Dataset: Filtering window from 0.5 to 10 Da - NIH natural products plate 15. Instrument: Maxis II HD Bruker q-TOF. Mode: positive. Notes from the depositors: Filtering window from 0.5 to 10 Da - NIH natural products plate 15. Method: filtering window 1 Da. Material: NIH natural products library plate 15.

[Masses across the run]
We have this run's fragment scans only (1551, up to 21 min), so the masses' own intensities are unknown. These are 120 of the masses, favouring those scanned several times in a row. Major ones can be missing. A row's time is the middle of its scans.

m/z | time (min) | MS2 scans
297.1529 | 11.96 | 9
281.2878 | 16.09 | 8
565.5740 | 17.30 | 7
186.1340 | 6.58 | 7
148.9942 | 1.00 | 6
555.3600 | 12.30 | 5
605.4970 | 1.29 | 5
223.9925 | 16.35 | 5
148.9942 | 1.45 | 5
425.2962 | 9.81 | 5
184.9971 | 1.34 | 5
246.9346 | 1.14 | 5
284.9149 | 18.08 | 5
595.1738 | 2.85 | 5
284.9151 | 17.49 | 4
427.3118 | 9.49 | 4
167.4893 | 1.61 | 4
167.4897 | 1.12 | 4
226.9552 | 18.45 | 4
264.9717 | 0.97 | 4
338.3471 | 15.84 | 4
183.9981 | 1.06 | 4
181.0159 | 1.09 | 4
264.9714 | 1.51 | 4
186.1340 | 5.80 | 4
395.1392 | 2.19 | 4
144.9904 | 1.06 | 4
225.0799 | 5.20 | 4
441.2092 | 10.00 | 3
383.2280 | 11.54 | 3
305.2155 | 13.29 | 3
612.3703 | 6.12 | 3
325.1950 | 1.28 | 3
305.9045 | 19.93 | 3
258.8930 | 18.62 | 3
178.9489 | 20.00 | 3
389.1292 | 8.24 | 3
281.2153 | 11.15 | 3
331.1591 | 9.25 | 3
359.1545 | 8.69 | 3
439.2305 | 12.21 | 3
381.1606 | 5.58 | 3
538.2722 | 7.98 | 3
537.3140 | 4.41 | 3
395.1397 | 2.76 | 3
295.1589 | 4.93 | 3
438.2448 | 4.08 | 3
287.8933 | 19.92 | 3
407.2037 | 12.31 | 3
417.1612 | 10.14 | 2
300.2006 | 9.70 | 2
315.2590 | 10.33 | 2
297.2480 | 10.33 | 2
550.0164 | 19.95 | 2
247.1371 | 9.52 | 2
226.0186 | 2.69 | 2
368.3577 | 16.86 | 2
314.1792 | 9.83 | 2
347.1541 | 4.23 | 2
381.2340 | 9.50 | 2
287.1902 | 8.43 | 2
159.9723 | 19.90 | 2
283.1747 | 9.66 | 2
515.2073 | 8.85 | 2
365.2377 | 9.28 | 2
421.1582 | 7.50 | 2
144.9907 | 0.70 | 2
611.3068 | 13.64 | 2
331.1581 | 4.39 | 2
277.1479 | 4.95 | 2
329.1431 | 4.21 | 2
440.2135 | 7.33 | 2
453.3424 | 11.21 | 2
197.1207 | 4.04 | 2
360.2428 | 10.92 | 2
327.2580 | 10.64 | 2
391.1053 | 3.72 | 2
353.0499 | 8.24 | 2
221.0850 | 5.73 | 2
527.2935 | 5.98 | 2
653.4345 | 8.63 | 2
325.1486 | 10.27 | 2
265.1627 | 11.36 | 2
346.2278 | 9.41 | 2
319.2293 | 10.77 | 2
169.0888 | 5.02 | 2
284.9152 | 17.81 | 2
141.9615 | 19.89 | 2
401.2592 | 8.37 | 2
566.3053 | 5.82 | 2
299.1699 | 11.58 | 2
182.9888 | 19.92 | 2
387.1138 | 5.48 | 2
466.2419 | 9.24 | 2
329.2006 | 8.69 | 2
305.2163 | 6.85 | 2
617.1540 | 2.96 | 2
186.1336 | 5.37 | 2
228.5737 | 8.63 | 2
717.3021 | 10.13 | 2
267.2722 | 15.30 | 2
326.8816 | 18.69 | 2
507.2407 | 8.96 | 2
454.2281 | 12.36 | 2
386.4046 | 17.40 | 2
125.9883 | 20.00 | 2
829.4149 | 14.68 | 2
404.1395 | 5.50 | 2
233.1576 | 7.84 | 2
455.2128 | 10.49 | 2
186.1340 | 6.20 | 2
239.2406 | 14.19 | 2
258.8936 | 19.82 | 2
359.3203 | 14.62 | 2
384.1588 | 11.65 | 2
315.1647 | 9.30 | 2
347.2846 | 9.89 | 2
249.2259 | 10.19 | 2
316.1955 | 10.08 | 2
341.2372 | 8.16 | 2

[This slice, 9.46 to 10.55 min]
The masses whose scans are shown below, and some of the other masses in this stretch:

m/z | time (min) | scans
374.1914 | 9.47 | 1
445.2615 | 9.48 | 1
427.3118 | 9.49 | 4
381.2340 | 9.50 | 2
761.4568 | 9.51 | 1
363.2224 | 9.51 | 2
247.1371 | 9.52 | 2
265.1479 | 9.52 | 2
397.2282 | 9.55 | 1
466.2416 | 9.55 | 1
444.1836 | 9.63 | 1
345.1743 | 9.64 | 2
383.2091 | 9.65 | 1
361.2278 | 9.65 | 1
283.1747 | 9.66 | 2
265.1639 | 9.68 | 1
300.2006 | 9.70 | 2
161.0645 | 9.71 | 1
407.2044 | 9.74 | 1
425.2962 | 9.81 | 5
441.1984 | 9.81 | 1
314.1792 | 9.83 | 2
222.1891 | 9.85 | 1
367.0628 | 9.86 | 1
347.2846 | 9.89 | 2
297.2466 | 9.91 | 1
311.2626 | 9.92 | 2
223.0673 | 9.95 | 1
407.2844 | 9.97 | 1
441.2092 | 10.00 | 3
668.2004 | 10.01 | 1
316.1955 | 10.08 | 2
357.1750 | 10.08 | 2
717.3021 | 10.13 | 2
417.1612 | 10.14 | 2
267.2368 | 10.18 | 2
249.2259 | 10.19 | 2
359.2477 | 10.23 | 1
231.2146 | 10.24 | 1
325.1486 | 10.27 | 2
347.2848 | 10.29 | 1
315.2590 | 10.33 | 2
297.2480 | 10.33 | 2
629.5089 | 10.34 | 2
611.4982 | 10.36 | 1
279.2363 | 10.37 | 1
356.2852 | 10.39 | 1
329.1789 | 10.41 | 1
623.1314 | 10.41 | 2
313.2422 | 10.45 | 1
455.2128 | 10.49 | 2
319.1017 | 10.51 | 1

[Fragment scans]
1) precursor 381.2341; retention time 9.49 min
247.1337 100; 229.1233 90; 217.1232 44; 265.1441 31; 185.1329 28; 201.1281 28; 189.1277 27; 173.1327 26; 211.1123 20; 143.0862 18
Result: Small ions: 173.1327 C13H17+, 143.0862 C11H11+.

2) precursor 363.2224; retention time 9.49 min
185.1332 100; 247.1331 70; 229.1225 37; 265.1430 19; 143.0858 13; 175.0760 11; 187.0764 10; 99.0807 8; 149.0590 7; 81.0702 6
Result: Ion formula probably C21H31O5+. Confidence 0.80.
Annotated peaks:
  81.0702 C6H9+
  99.0807 C6H11O+
  143.0858 C11H11+
  149.0590 C9H9O2+
  175.0760 C11H11O2+
  185.1332 C14H17+
  187.0764 C12H11O2+
  229.1225 C15H17O2+
  247.1331 C15H19O3+
  265.1430 C15H21O4+ (C6H10O lost)

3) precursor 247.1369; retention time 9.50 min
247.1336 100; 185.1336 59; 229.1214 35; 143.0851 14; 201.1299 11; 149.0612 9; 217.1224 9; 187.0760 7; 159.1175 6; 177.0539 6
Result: Composition C15H19O3+; not identified further. Confidence 0.92.
Annotated peaks:
  143.0851 C11H11+
  149.0612 C9H9O2+ (C6H10O lost)
  159.1175 C12H15+ (C3H4O3 lost)
  177.0539 C10H9O3+ (C5H10 lost)
  185.1336 C14H17+ (CH2O3 lost)
  187.0760 C12H11O2+ (C3H8O lost)
  217.1224 C14H17O2+ (CH2O lost)
  229.1214 C15H17O2+ (H2O lost)
  247.1336 C15H19O3+ (precursor)

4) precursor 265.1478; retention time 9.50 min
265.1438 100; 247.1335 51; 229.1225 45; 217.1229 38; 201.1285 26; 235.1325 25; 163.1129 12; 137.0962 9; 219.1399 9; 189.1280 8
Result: C15H21O4+; most likely C15H20O4 as [M+H]+. No structure assigned. Confidence 0.71.
Annotated peaks:
  137.0962 C9H13O+
  163.1129 C11H15O+
  189.1280 C13H17O+ (C2H4O3 lost)
  201.1285 C14H17O+ (CH2O2 + H2O lost)
  217.1229 C14H17O2+ (CH4O2 lost)
  219.1399 C14H19O2+ (CH2O2 lost)
  229.1225 C15H17O2+ (2 H2O lost)
  235.1325 C14H19O3+ (CH2O lost)
  247.1335 C15H19O3+ (H2O lost)
  265.1438 C15H21O4+ (precursor)

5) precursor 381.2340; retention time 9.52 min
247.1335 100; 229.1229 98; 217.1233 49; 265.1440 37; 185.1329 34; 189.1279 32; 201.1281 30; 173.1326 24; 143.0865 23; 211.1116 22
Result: Small ions: 143.0865 C11H11+.

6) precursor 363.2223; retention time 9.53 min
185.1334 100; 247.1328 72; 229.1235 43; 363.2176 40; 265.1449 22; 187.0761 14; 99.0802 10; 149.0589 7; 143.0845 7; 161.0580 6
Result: Ion formula probably C21H31O5+. Confidence 0.80.
Annotated peaks:
  99.0802 C6H11O+
  149.0589 C9H9O2+
  185.1334 C14H17+
  187.0761 C12H11O2+
  229.1235 C15H17O2+
  247.1328 C15H19O3+
  265.1449 C15H21O4+ (C6H10O lost)
  363.2176 C21H31O5+ (precursor)

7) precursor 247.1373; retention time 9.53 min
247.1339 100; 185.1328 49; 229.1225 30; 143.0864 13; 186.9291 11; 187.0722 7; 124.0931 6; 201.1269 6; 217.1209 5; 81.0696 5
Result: Appears at about the same time as scan 4, and together they fit one molecule, C15H20O4, as [M+H]+ there and [M+H-H2O]+ here. Going by this scan only: Unassigned.

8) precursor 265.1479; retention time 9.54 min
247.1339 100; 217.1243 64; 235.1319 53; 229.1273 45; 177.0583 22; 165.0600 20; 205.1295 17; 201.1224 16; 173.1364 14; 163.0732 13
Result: Mass differences fit 2 H2O to 229.1273.

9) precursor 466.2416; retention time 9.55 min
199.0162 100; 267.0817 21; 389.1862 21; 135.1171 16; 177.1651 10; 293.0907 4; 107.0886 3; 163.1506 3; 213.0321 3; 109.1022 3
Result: C25H37ClNO5+; most likely C25H33ClO5 as [M+NH4]+. No structure assigned. Confidence 0.93.
Possible structures for C25H33ClO5 [M+NH4]+ (probability):
  CC(=O)Oc1c(Cl)c(C)c(C=O)c(O)c1CC=C(C)CCC1(C)C(C)CCC(=O)C1C, p=47%
  CC(=O)OC1CCC(C)C(C)(C=CC(C)=CCc2c(O)c(Cl)c(C)c(C=O)c2O)C1C (in silico), p=6%
  other, p=47%
Annotated peaks:
  135.1171 C10H15+
  177.1651 C13H21+
  199.0162 C9H8ClO3+
  389.1862 C23H30ClO3+ (C2H7NO2 lost)

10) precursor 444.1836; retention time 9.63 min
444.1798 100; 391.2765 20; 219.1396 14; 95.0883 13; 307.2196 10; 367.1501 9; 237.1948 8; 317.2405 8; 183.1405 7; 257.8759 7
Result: Ion formula probably C26H23N5NaO+. This ion alone may not settle the call.

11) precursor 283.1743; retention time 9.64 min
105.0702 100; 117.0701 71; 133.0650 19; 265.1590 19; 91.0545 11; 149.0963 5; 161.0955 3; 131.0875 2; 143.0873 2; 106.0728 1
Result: Small ions: 105.0702 C8H9+, 91.0545 C7H7+. Candidate ion formulas, none certain: C16H27O2S+, score 0.33.

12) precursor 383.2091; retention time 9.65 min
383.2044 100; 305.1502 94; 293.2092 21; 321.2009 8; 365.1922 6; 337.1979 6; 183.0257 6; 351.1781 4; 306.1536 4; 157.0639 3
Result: Ion formula probably C18H32NaO7+. This ion alone may not settle the call.

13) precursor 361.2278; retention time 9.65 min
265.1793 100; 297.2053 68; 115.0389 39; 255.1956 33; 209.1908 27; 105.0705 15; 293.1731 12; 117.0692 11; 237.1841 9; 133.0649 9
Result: Small ions: 115.0389 C5H7O3+, 105.0705 C8H9+.

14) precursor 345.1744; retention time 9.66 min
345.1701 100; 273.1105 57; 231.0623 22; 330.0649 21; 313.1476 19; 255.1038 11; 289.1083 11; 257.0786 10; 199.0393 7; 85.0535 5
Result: C20H25O5+; most likely C20H24O5 as [M+H]+. No structure assigned. This scan alone may not settle the call. Confidence 0.71.
Annotated peaks:
  199.0393 C12H7O3+
  255.1038 C16H15O3+ (C4H10O2 lost)
  273.1105 C16H17O4+ (C4H8O lost)
  289.1083 C16H17O5+ (C4H8 lost)
  345.1701 C20H25O5+ (precursor)

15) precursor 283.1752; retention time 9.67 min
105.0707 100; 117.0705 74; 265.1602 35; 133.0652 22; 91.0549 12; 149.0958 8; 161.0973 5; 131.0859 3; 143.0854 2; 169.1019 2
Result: Small ions: 105.0707 C8H9+, 91.0549 C7H7+.

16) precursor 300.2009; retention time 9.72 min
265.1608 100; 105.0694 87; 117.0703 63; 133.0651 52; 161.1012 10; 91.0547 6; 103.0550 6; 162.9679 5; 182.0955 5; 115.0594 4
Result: Small ions: 91.0547 C7H7+. Candidate ion formulas, none certain: C16H30NO2S+, score 0.44.

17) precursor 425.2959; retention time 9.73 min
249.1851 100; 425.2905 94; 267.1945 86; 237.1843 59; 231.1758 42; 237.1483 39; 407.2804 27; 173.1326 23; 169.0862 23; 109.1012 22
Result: Ion formula probably C24H41O6+. This scan alone may not settle the call. Confidence 0.60.
Annotated peaks:
  109.1012 C8H13+
  169.0862 C9H13O3+
  173.1326 C13H17+
  231.1758 C16H23O+
  237.1483 C14H21O3+
  237.1843 C15H25O2+
  249.1851 C16H25O2+
  267.1945 C16H27O3+
  407.2804 C24H39O5+ (H2O lost)
  425.2905 C24H41O6+ (precursor)

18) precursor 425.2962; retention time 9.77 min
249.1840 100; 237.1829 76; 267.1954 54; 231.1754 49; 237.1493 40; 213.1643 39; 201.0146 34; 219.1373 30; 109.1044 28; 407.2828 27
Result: Mass differences fit H2O to 407.2828. Candidate ion formulas, none certain: C22H41N4O2S+, score 0.19.

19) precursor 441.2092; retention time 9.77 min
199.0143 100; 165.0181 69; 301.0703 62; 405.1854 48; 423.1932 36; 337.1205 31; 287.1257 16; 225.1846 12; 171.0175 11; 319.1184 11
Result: C23H34ClO6+; most likely C23H33ClO6 as [M+H]+. No structure assigned. This scan alone may not settle the call. Confidence 0.76.
Annotated peaks:
  165.0181 C8H5O4+
  225.1846 C14H25O2+
  287.1257 C11H24ClO6+
  337.1205 C18H22ClO4+
  405.1854 C23H30ClO4+ (2 H2O lost)
  423.1932 C23H32ClO5+ (H2O lost)

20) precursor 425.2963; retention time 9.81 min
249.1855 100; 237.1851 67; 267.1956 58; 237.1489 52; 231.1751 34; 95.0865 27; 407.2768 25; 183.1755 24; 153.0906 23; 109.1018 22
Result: Small ions: 109.1018 C8H13+, 95.0865 C7H11+.

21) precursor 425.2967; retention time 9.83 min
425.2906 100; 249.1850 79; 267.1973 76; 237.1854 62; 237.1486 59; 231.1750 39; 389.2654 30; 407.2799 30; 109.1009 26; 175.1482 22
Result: Not annotated.

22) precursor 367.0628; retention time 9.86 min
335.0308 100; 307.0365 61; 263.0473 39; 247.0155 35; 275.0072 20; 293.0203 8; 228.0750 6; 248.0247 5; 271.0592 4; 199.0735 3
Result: C17H16ClO7+; most likely C17H15ClO7 as [M+H]+. No structure assigned. Confidence 0.91.
Possible structures for C17H15ClO7 [M+H]+ (probability):
  COC(=O)C=C(Cl)c1oc2cc(C)cc(O)c2c(=O)c1CC(=O)OC (in silico), p=13%
  other, p=87%
Annotated peaks:
  247.0155 C13H8ClO3+
  263.0473 C14H12ClO3+
  271.0592 C15H11O5+ (C2H5ClO2 lost)
  293.0203 C14H10ClO5+ (C3H6O2 lost)
  307.0365 C15H12ClO5+ (C2H4O2 lost)
  335.0308 C16H12ClO6+ (CH4O lost)

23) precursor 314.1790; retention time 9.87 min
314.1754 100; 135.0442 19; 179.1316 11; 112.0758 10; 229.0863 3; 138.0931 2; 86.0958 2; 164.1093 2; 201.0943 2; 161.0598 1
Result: Composition C19H24NO3+; not identified further. Confidence 1.00. Likely class: Benzodioxoles.
Annotated peaks:
  86.0958 C5H12N+
  112.0758 C6H10NO+
  135.0442 C8H7O2+
  161.0598 C10H9O2+
  229.0863 C14H13O3+ (C5H11N lost)
  314.1754 C19H24NO3+ (precursor)

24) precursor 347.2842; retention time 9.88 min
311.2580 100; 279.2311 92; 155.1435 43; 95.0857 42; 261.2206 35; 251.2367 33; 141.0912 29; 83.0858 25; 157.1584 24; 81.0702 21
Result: C19H39O5+; most likely C19H38O5 as [M+H]+. No structure assigned. Confidence 0.99. Likely class: Fatty Acyls.
Annotated peaks:
  81.0702 C6H9+
  83.0858 C6H11+
  95.0857 C7H11+
  141.0912 C8H13O2+
  155.1435 C10H19O+
  157.1584 C10H21O+
  251.2367 C17H31O+
  261.2206 C18H29O+
  279.2311 C18H31O2+
  311.2580 C19H35O3+ (2 H2O lost)

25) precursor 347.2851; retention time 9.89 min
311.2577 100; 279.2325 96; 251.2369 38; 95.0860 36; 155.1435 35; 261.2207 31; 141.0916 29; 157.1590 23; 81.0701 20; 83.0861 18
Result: Small ions: 95.0860 C7H11+, 83.0861 C6H11+, 81.0701 C6H9+.

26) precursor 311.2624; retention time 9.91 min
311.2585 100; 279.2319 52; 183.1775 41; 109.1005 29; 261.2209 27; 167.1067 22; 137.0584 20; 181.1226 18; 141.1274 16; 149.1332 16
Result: Comes out with scan 24, and together they fit one molecule, C19H38O5, as [M+H]+ there and [M+H-2H2O]+ here. Going by this scan only: Unknown.

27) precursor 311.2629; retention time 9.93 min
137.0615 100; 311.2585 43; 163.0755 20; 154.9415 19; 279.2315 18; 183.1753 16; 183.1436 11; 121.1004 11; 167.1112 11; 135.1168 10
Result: Appears at about the same time as scan 24, and together they fit one molecule, C19H38O5, as [M+H]+ there and [M+H-2H2O]+ here. Going by this scan only: Unknown.

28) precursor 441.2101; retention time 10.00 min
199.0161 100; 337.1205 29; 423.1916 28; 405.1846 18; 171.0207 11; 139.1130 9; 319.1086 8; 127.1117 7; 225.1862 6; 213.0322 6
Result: C23H34ClO6+; most likely C23H33ClO6 as [M+H]+. No structure assigned. Confidence 0.85.
Annotated peaks:
  127.1117 C8H15O+
  139.1130 C9H15O+
  171.0207 C8H8ClO2+
  199.0161 C9H8ClO3+
  213.0322 C10H10ClO3+
  225.1862 C14H25O2+
  337.1205 C18H22ClO4+
  405.1846 C23H30ClO4+ (2 H2O lost)
  423.1916 C23H32ClO5+ (H2O lost)

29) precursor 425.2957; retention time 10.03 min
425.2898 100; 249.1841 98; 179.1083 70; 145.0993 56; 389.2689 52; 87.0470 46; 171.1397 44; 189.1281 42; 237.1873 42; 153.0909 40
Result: Ion formula probably C24H41O6+. This scan alone may not settle the call. Confidence 0.75.
Annotated peaks:
  153.0909 C9H13O2+
  171.1397 C10H19O2+
  179.1083 C11H15O2+
  189.1281 C13H17O+
  237.1873 C15H25O2+
  249.1841 C16H25O2+
  389.2689 C24H37O4+ (2 H2O lost)
  425.2898 C24H41O6+ (precursor)

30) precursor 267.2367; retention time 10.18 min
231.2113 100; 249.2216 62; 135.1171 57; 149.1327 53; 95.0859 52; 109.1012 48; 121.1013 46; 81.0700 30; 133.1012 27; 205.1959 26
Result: Unknown.

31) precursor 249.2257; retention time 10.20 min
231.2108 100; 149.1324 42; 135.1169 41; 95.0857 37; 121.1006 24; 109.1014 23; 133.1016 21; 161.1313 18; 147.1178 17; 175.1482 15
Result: Unassigned.

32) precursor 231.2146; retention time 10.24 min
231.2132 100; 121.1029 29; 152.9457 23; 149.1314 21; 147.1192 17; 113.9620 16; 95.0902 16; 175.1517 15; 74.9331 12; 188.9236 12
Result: Mass differences fit C4H8 to 175.1517.

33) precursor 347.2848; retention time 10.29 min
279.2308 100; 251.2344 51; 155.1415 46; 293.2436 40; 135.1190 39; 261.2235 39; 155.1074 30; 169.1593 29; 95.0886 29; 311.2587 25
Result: No confident match or formula.

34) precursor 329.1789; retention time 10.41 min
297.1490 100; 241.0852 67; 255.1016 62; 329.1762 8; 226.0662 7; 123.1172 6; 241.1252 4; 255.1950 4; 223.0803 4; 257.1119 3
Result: Small ions: 123.1172 C9H15+. Candidate ion formulas, none certain: C20H25O4+, score 0.25.

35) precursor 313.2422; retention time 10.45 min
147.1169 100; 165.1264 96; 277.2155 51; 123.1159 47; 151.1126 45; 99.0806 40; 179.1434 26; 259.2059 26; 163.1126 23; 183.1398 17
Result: Composition C18H33O4+; not identified further. Confidence 0.99.
Annotated peaks:
  99.0806 C6H11O+
  123.1159 C9H15+
  147.1169 C11H15+
  151.1126 C10H15O+
  163.1126 C11H15O+
  165.1264 C11H17O+
  179.1434 C12H19O+
  183.1398 C11H19O2+
  259.2059 C18H27O+ (3 H2O lost)
  277.2155 C18H29O2+ (2 H2O lost)

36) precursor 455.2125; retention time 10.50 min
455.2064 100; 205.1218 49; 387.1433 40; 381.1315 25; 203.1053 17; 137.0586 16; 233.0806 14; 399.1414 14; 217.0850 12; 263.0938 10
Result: C26H31O7+; most likely C26H30O7 as [M+H]+. No structure assigned. This scan alone may not settle the call. Confidence 0.83.
Annotated peaks:
  205.1218 C13H17O2+
  217.0850 C13H13O3+
  233.0806 C13H13O4+
  263.0938 C14H15O5+
  381.1315 C22H21O6+ (C4H10O lost)
  387.1433 C21H23O7+ (C5H8 lost)
  399.1414 C22H23O7+ (C4H8 lost)
  455.2064 C26H31O7+ (precursor)

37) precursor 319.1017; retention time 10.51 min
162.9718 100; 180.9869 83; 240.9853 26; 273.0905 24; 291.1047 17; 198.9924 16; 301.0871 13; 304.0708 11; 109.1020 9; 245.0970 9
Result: Mass differences fit CO to 291.1047. Small ions: 109.1020 C8H13+.

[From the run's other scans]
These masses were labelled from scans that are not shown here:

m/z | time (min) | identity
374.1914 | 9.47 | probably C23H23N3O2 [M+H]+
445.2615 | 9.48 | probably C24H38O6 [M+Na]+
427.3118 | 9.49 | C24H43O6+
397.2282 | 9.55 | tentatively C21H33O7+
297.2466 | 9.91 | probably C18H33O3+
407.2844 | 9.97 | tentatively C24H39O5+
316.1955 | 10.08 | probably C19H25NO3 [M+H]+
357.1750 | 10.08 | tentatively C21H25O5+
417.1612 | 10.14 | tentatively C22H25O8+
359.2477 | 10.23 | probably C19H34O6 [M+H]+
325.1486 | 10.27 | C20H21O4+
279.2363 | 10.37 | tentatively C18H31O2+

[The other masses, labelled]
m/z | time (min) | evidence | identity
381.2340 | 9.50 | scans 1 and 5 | unknown
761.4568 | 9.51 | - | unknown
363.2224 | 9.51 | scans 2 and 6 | tentatively C21H31O5+
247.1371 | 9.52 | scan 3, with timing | probably [M+H-H2O]+ of the molecule that gives 265.1479 (C15H20O4)
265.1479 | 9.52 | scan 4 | probably C15H20O4 [M+H]+
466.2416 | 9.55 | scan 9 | probably C25H33ClO5 [M+NH4]+
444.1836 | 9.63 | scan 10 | tentatively C26H23N5NaO+
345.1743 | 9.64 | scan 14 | probably C20H24O5 [M+H]+
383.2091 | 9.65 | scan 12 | tentatively C18H32NaO7+
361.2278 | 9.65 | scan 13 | unknown
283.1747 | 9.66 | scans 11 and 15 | unknown
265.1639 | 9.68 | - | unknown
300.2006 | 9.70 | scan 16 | unknown
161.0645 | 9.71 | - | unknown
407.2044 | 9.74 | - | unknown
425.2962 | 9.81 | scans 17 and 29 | tentatively C24H41O6+
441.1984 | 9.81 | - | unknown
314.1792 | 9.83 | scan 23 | C19H24NO3+
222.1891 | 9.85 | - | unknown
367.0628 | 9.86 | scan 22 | probably C17H15ClO7 [M+H]+
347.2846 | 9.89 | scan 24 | probably C19H38O5 [M+H]+
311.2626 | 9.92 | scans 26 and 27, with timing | probably [M+H-2H2O]+ of the molecule that gives 347.2846 (C19H38O5)
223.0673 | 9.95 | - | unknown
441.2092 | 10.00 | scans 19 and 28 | probably C23H33ClO6 [M+H]+
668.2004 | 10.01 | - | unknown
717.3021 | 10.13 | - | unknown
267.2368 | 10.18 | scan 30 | unknown
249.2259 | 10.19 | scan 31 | unknown
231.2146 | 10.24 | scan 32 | unknown
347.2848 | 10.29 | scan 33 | unknown
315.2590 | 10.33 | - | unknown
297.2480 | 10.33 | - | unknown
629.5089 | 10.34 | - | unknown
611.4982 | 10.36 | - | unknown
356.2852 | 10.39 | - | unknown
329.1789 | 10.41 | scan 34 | unknown
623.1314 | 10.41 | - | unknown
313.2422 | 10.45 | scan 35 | C18H33O4+
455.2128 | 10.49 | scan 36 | probably C26H30O7 [M+H]+
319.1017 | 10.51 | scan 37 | unknown

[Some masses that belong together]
- At 9.52 min, 2 masses probably come from one molecule, C15H20O4: 265.1479 [M+H]+ and 247.1371 [M+H-H2O]+.
- At 9.89 min, 2 masses probably come from one molecule, C19H38O5: 347.2846 [M+H]+ and 311.2626 [M+H-2H2O]+.